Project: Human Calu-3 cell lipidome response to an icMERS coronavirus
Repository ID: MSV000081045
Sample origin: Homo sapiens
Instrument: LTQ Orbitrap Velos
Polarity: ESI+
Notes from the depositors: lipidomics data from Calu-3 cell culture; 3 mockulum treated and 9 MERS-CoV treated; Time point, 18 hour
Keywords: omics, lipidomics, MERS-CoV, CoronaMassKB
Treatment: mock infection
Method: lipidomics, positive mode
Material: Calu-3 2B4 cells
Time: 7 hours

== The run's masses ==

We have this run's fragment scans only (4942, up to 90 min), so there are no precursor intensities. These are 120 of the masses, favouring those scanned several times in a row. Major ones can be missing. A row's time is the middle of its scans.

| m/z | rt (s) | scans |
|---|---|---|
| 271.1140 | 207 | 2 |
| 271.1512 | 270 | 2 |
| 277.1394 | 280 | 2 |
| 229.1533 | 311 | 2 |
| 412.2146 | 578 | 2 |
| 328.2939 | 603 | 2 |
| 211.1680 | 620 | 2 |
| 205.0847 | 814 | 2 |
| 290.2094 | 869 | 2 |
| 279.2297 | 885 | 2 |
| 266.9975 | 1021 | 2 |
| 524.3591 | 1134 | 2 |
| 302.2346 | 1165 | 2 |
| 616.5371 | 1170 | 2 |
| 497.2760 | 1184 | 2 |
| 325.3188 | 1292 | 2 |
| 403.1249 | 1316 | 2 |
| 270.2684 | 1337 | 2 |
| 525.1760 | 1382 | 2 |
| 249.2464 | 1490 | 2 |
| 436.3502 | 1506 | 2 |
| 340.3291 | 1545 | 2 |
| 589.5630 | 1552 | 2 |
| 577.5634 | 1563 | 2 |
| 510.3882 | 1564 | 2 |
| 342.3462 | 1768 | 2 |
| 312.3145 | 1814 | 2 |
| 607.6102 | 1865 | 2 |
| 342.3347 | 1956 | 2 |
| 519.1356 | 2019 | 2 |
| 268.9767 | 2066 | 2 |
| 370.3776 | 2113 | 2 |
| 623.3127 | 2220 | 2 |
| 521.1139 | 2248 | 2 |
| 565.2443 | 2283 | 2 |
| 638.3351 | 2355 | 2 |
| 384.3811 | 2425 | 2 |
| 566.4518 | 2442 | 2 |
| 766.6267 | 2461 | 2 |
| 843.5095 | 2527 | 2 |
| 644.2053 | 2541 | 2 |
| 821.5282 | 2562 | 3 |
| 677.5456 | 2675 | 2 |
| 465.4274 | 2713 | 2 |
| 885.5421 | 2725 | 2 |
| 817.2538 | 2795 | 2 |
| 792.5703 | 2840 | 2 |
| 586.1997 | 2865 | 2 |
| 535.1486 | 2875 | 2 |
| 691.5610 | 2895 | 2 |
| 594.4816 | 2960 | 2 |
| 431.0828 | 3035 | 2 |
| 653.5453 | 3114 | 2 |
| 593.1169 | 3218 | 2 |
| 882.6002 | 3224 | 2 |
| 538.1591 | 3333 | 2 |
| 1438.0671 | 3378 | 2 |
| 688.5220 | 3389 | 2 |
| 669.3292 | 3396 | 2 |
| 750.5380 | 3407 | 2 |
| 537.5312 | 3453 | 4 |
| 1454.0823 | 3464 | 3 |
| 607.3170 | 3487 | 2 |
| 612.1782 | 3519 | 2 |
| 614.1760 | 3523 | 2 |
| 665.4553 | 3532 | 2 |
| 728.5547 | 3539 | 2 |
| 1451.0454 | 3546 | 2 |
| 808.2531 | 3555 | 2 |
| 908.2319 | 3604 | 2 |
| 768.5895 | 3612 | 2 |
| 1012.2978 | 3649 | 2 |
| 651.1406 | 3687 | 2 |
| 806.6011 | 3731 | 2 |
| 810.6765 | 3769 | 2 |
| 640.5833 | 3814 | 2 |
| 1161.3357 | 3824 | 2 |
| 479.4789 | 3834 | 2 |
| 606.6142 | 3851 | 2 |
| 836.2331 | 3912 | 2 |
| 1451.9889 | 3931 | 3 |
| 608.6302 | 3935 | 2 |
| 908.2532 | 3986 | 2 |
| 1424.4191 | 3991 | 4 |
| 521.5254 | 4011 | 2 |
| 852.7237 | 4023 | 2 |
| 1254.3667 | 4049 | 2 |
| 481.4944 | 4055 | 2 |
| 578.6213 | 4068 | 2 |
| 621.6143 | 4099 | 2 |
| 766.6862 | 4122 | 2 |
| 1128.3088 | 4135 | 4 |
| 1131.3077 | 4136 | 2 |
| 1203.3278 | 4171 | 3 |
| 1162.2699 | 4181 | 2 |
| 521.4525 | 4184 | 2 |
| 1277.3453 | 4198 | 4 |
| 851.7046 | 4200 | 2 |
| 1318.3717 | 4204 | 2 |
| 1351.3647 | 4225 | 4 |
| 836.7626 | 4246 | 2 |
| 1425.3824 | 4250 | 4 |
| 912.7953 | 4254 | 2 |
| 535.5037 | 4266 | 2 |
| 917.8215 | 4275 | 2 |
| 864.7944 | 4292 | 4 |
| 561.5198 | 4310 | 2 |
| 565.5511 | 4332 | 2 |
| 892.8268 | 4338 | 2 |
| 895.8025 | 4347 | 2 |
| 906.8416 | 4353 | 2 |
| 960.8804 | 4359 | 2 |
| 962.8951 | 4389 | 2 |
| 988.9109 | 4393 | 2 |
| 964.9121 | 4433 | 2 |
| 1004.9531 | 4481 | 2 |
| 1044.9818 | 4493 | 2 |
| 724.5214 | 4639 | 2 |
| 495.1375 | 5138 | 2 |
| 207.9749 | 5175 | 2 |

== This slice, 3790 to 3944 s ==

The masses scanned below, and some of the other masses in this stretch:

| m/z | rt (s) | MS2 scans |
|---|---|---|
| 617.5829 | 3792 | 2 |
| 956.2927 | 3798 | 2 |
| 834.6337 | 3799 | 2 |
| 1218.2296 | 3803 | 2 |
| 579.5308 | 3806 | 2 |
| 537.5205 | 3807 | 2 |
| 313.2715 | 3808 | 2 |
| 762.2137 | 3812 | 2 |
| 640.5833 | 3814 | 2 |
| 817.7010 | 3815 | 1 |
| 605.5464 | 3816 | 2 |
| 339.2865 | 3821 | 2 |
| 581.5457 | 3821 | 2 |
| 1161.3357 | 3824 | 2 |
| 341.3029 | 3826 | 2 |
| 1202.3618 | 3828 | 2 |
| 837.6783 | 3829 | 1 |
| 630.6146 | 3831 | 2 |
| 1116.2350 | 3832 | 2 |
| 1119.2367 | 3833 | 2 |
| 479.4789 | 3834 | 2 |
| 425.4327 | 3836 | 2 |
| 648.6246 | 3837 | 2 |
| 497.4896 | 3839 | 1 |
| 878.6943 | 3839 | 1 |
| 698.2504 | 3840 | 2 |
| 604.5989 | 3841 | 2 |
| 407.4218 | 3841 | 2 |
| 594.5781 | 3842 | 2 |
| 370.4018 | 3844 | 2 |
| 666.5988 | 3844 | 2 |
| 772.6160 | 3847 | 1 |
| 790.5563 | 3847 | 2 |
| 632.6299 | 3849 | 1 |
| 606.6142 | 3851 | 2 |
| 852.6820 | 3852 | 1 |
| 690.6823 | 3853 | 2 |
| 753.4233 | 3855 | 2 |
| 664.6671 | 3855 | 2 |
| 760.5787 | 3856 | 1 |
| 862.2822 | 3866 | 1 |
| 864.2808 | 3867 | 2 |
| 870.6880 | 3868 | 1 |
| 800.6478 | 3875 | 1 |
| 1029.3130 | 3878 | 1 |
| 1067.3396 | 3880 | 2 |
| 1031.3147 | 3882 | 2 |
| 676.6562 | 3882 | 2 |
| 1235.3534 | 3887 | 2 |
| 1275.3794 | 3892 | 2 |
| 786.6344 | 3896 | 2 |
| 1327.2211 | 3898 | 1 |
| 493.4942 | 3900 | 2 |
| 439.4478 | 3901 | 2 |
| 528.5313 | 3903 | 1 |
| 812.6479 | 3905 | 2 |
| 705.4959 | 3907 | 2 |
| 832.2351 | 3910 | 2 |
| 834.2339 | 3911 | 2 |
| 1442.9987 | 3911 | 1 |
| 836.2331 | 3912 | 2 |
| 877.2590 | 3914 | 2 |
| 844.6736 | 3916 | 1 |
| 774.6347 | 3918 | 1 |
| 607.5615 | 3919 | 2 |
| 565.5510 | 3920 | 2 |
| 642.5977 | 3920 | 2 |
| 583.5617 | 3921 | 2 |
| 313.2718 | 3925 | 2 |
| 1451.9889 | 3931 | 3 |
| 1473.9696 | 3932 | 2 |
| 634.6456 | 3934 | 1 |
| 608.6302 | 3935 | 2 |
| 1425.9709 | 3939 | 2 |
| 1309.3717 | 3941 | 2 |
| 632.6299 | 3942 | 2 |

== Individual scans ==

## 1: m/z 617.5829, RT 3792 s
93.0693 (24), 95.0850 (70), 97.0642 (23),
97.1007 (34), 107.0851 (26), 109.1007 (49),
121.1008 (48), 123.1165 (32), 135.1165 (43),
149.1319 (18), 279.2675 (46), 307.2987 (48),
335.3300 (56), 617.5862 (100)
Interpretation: Tentative composition C41H77O3+. This scan alone may not settle the call.
Peak formulas, by exact mass: 93.0693: C7H9+ | 95.0850: C7H11+ | 97.0642: C6H9O+ | 97.1007: C7H13+ | 107.0851: C8H11+ | 109.1007: C8H13+ | 121.1008: C9H13+ | 123.1165: C9H15+ | 135.1165: C10H15+ | 149.1319: C11H17+ | 279.2675: C19H35O+ | 307.2987: C21H39O+ | 335.3300: C23H43O+ | 617.5862: precursor

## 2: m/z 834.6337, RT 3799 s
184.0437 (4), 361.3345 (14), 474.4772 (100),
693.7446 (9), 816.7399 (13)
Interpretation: C49H89NO7P+; most likely C49H88NO7P as [M+H]+. No structure assigned. This scan alone may not settle the call.

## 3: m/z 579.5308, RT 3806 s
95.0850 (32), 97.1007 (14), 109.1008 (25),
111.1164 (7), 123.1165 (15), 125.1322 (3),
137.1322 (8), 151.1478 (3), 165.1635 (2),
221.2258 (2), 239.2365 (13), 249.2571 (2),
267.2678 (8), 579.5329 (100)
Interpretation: Tentative composition C37H71O4+.
Peak formulas, by exact mass: 95.0850: C7H11+ | 97.1007: C7H13+ | 109.1008: C8H13+ | 111.1164: C8H15+ | 123.1165: C9H15+ | 125.1322: C9H17+ | 137.1322: C10H17+ | 151.1478: C11H19+ | 165.1635: C12H21+ | 221.2258: C16H29+ | 239.2365: C16H31O+ | 249.2571: C18H33+ | 267.2678: C18H35O+ | 579.5329: precursor

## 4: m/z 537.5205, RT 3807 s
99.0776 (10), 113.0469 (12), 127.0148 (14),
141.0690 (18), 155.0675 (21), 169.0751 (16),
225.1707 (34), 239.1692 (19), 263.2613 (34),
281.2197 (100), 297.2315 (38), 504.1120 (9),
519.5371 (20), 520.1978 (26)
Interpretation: Tentative composition C35H69O3+. This ion alone may not settle the call. Some main peaks are unassigned, so the spectrum may be mixed.

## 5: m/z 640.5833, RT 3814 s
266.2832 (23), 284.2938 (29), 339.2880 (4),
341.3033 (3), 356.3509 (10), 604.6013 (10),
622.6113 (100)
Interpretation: Composition C39H78NO5+; not identified further. Some main peaks are unassigned, so the spectrum may be mixed.

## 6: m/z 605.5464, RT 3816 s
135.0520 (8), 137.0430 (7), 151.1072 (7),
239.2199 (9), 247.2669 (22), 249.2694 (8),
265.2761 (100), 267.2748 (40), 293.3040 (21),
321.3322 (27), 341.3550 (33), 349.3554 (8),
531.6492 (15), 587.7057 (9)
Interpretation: Tentative composition C39H73O4+. This scan alone may not settle the call.

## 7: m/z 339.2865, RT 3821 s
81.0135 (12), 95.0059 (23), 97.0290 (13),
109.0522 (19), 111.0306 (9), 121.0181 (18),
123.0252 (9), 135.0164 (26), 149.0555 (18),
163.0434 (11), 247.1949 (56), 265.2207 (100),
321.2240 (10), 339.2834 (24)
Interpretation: Tentative composition C21H39O3+. This scan alone may not settle the call. Some main peaks are unassigned, so the spectrum may be mixed.

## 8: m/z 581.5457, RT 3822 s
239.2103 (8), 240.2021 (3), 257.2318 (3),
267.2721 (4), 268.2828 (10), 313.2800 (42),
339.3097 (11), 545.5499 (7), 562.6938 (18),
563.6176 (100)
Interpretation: Reads as inorganic or metal-containing ion.

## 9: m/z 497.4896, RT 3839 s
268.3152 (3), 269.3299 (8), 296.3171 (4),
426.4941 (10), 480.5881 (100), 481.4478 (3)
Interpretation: Tentative composition C32H65O3+. This scan alone may not settle the call. Some main peaks are unassigned, so the spectrum may be mixed.

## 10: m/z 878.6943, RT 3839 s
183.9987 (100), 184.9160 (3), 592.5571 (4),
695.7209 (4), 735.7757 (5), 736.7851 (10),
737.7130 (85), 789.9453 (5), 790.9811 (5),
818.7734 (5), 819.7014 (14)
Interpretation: Tentative composition C52H97NO7P+. This ion alone may not settle the call.

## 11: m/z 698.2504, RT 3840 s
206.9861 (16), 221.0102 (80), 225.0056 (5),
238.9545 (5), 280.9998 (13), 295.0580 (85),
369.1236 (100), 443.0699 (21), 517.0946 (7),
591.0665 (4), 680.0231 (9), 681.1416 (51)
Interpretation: Reads as siloxane background ion. This scan alone may not settle the call.

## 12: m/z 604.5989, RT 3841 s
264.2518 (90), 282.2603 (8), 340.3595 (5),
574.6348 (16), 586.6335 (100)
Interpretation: Composition C40H78NO2+; not identified further. This scan alone may not settle the call. Some main peaks are unassigned, so the spectrum may be mixed.

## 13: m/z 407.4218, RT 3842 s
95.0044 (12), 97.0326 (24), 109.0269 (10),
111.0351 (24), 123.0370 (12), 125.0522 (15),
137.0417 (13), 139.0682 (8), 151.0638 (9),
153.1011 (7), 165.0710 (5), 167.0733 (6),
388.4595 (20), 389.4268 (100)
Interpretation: Composition C28H55O+; not identified further. This scan alone may not settle the call. Some main peaks are unassigned, so the spectrum may be mixed.

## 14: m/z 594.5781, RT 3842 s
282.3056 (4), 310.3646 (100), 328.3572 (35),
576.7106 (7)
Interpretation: Tentative composition C38H76NO3+. This scan alone may not settle the call. Some main peaks are unassigned, so the spectrum may be mixed.

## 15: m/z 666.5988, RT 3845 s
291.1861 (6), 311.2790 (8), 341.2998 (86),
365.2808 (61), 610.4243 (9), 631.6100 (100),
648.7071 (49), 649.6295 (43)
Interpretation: Tentative composition C41H80NO5+. Some main peaks are unassigned, so the spectrum may be mixed.

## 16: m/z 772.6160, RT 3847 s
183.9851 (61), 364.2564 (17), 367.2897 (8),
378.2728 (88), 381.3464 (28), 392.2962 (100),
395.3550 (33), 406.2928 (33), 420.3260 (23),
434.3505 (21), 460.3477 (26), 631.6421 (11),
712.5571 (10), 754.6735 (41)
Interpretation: Tentative composition C44H87NO7P+.

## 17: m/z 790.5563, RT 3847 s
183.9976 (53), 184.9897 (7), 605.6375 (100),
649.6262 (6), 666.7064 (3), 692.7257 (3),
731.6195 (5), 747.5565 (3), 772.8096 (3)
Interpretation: Composition C42H81NO10P+; not identified further. This scan alone may not settle the call. Some main peaks are unassigned, so the spectrum may be mixed.

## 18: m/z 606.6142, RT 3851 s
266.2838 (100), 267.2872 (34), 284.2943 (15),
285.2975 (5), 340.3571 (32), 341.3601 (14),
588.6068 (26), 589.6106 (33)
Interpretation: C40H80NO2+; most likely C40H79NO2 as [M+H]+. No structure assigned.
Peak formulas, by exact mass: 266.2838: C18H36N+ | 284.2943: C18H38NO+ | 340.3571: C22H46NO+ | 588.6068: C40H78NO+ loss of H2O

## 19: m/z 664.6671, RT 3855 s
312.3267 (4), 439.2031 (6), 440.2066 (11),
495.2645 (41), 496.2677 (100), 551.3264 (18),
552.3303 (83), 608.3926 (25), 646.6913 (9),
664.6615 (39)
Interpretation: Reads as inorganic or metal-containing ion. This scan alone may not settle the call.

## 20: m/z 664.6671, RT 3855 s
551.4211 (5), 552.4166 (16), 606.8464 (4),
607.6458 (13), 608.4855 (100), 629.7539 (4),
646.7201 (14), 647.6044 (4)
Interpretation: Reads as inorganic or metal-containing ion. This scan alone may not settle the call.

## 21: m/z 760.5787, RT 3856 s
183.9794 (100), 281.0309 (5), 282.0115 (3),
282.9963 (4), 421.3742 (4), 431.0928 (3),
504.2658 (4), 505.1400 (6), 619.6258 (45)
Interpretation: Tentative composition C42H83NO8P+. This scan alone may not settle the call.

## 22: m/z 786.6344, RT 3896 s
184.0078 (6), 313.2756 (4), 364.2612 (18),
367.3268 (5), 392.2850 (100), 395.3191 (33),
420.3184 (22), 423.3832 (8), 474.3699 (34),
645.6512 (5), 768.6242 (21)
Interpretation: Composition C45H89NO7P+; not identified further. This scan alone may not settle the call.

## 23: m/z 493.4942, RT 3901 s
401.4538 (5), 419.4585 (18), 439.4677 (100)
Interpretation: Composition C33H65O2+; not identified further. This ion alone may not settle the call.

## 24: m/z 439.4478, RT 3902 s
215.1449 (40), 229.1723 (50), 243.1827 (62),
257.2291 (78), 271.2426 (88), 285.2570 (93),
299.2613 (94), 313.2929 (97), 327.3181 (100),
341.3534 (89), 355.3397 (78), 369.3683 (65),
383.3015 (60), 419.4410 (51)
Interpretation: Composition C29H59O2+; not identified further. This scan alone may not settle the call. Some main peaks are unassigned, so the spectrum may be mixed.

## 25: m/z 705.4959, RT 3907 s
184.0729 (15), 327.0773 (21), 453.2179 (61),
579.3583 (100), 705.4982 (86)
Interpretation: Tentative composition C45H70O4P+. This scan alone may not settle the call.
Possible structures for C45H69O4P [M+H]+ (probability): tris(4-nonylphenyl) phosphate, CCCCCCCCCc1ccc(OP(=O)(Oc2ccc(CCCCCCCCC)cc2)Oc2ccc(CCCCCCCCC)cc2)cc1 (5%) | tris(2-nonylphenyl) phosphate, CCCCCCCCCc1ccccc1OP(=O)(Oc1ccccc1CCCCCCCCC)Oc1ccccc1CCCCCCCCC (5%) | other (90%)
Peak formulas, by exact mass: 327.0773: C18H16O4P+ | 453.2179: C27H34O4P+ | 579.3583: C36H52O4P+ | 705.4982: precursor

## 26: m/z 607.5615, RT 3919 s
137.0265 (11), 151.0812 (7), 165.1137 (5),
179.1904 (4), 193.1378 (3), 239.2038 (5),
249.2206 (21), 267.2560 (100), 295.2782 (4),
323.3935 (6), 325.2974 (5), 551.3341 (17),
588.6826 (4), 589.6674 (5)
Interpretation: Composition C39H75O4+; not identified further. This scan alone may not settle the call.

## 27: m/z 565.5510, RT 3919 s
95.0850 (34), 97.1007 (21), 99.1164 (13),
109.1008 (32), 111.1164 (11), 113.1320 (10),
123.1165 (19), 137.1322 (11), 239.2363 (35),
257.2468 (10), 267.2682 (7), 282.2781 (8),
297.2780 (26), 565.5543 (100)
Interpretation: Tentative formulas, best first: C37H73O3+ 0.82. Top candidate: [M+H]+ of C37H72O3. Assuming C37H73O3+: assigned product ions: 297.2780 C19H37O2+, 267.2682 C18H35O+, 257.2468 C16H33O2+, 239.2363 C16H31O+, 137.1322 C10H17+, 123.1165 C9H15+, 113.1320 C8H17+, 111.1164 C8H15+, 109.1008 C8H13+, 99.1164 C7H15+, 97.1007 C7H13+, 95.0850 C7H11+.

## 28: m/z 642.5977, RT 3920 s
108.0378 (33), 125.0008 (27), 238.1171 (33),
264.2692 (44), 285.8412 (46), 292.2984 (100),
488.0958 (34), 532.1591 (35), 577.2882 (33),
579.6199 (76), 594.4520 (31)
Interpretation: Tentative composition C39H80NO5+.

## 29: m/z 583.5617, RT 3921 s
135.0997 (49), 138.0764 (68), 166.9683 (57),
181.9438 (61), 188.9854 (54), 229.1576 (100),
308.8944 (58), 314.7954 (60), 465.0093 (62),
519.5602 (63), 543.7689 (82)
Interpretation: Reads as inorganic or metal-containing ion.

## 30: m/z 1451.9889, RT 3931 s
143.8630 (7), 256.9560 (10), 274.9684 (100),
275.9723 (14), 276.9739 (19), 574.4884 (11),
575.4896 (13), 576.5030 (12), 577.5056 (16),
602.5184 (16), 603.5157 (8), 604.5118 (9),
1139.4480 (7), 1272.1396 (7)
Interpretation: Tentative composition C81H145O17P2+. This ion alone may not settle the call.

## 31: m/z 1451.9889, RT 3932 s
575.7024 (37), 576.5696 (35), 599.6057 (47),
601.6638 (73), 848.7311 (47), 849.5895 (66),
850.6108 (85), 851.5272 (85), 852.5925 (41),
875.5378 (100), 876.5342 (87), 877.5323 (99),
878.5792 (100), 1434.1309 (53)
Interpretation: Tentative composition C81H145O17P2+. This ion alone may not settle the call. Some main peaks are unassigned, so the spectrum may be mixed.

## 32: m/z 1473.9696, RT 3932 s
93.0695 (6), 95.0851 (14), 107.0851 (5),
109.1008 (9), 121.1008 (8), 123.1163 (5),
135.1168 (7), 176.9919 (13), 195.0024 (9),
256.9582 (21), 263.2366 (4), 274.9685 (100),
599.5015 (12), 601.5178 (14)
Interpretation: Tentatively the lipid CL 72:7 (C81H144O17P2, [M+Na]+). This ion alone may not settle the call.
Peak formulas, by exact mass: 93.0695: C7H9+ | 95.0851: C7H11+ | 107.0851: C8H11+ | 109.1008: C8H13+ | 121.1008: C9H13+ | 123.1163: C9H15+ | 135.1168: C10H15+ | 176.9919: C3H7NaO5P+ | 195.0024: C3H9NaO6P+ | 256.9582: C3H8NaO8P2+ | 274.9685: C3H10NaO9P2+

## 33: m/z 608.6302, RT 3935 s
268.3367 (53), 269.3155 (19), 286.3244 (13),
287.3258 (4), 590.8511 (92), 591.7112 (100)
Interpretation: Composition C40H82NO2+; not identified further. This scan alone may not settle the call. Some main peaks are unassigned, so the spectrum may be mixed.

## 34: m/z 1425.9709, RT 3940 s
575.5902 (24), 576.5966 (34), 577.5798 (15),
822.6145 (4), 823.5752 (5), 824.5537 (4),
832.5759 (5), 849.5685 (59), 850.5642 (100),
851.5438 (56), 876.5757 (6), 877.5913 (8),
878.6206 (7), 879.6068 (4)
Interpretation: Tentative composition C77H144NaO17P2+. This scan alone may not settle the call. Some main peaks are unassigned, so the spectrum may be mixed.

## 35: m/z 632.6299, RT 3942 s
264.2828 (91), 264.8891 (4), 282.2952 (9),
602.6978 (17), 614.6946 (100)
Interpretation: Composition C42H82NO2+; not identified further. This scan alone may not settle the call. Some main peaks are unassigned, so the spectrum may be mixed.

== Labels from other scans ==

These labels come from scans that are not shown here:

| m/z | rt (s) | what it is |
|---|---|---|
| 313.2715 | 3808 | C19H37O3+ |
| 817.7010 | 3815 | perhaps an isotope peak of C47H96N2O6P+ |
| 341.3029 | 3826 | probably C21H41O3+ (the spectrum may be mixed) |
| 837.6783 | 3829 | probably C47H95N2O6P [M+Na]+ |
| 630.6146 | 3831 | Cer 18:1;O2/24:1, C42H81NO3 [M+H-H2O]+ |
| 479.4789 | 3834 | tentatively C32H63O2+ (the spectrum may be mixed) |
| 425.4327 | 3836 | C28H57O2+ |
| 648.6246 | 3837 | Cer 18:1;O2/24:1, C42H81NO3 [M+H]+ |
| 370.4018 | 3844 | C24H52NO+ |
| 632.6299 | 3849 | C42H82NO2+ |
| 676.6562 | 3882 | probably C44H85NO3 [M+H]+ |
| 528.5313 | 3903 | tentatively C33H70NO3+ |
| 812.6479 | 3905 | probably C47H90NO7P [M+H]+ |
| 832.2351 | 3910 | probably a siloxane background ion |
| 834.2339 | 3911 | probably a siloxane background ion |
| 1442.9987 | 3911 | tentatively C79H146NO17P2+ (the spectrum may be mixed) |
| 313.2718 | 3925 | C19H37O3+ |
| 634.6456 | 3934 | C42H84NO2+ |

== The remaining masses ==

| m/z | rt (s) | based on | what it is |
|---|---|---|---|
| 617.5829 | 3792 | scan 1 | tentatively C41H77O3+ |
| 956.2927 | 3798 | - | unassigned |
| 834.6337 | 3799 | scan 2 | probably C49H88NO7P [M+H]+ |
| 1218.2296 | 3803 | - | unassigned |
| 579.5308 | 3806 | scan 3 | tentatively C37H71O4+ |
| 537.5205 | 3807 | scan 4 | tentatively C35H69O3+ (the spectrum may be mixed) |
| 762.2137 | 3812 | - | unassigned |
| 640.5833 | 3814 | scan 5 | probably C39H78NO5+ (the spectrum may be mixed) |
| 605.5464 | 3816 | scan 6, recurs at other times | tentatively C39H73O4+ (perhaps background, or a peak's tail) |
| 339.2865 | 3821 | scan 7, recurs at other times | tentatively C21H39O3+ (the spectrum may be mixed) (perhaps background, or a peak's tail) |
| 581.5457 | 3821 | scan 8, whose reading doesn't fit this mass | unassigned |
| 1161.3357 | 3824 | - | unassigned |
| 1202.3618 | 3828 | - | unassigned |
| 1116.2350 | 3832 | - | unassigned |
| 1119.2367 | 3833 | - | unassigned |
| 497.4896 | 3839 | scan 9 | tentatively C32H65O3+ (the spectrum may be mixed) |
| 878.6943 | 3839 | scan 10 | tentatively C52H97NO7P+ |
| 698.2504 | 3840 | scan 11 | probably a siloxane background ion |
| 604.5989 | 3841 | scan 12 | probably C40H78NO2+ (the spectrum may be mixed) |
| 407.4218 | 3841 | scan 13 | probably C28H55O+ (the spectrum may be mixed) |
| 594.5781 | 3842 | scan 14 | tentatively C38H76NO3+ (the spectrum may be mixed) |
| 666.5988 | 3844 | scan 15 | tentatively C41H80NO5+ (the spectrum may be mixed) |
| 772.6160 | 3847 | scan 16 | tentatively C44H87NO7P+ |
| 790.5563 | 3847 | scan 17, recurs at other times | probably C42H81NO10P+ (the spectrum may be mixed) (perhaps background, or a peak's tail) |
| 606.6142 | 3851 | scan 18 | probably C40H79NO2 [M+H]+ |
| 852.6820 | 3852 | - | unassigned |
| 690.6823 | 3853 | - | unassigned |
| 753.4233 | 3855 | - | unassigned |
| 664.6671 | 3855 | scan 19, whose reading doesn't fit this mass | unassigned |
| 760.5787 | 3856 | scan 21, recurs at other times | tentatively C42H83NO8P+ (perhaps background, or a peak's tail) |
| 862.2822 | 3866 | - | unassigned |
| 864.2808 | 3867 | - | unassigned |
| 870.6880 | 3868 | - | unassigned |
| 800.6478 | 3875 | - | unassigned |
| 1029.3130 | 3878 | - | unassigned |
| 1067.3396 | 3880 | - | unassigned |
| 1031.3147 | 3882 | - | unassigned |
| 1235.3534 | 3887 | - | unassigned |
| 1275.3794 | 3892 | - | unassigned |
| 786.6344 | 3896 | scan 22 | probably C45H89NO7P+ |
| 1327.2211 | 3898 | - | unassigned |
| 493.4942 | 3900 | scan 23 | probably C33H65O2+ |
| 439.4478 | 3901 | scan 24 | probably C29H59O2+ (the spectrum may be mixed) |
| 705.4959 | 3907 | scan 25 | tentatively C45H70O4P+ |
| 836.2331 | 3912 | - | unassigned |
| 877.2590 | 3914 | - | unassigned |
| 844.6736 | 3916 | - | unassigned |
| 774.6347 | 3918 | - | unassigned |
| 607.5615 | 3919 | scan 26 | probably C39H75O4+ |
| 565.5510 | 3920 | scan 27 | unassigned |
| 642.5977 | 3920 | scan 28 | tentatively C39H80NO5+ |
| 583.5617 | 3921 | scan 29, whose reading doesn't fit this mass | unassigned |
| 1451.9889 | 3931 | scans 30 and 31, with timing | probably [M+H]+ of the molecule that gives 1473.9696 (tentatively CL 72:7) |
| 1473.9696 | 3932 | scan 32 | tentatively CL 72:7, C81H144O17P2 [M+Na]+ |
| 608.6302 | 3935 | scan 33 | probably C40H82NO2+ (the spectrum may be mixed) |
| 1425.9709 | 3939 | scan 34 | tentatively C77H144NaO17P2+ (the spectrum may be mixed) |
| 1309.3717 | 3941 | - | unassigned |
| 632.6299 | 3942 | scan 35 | probably C42H82NO2+ (the spectrum may be mixed) |

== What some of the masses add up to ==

- At 3932 s, 2 masses probably come from one molecule, tentatively CL 72:7 (C81H144O17P2): 1473.9696 [M+Na]+ and 1451.9889 [M+H]+.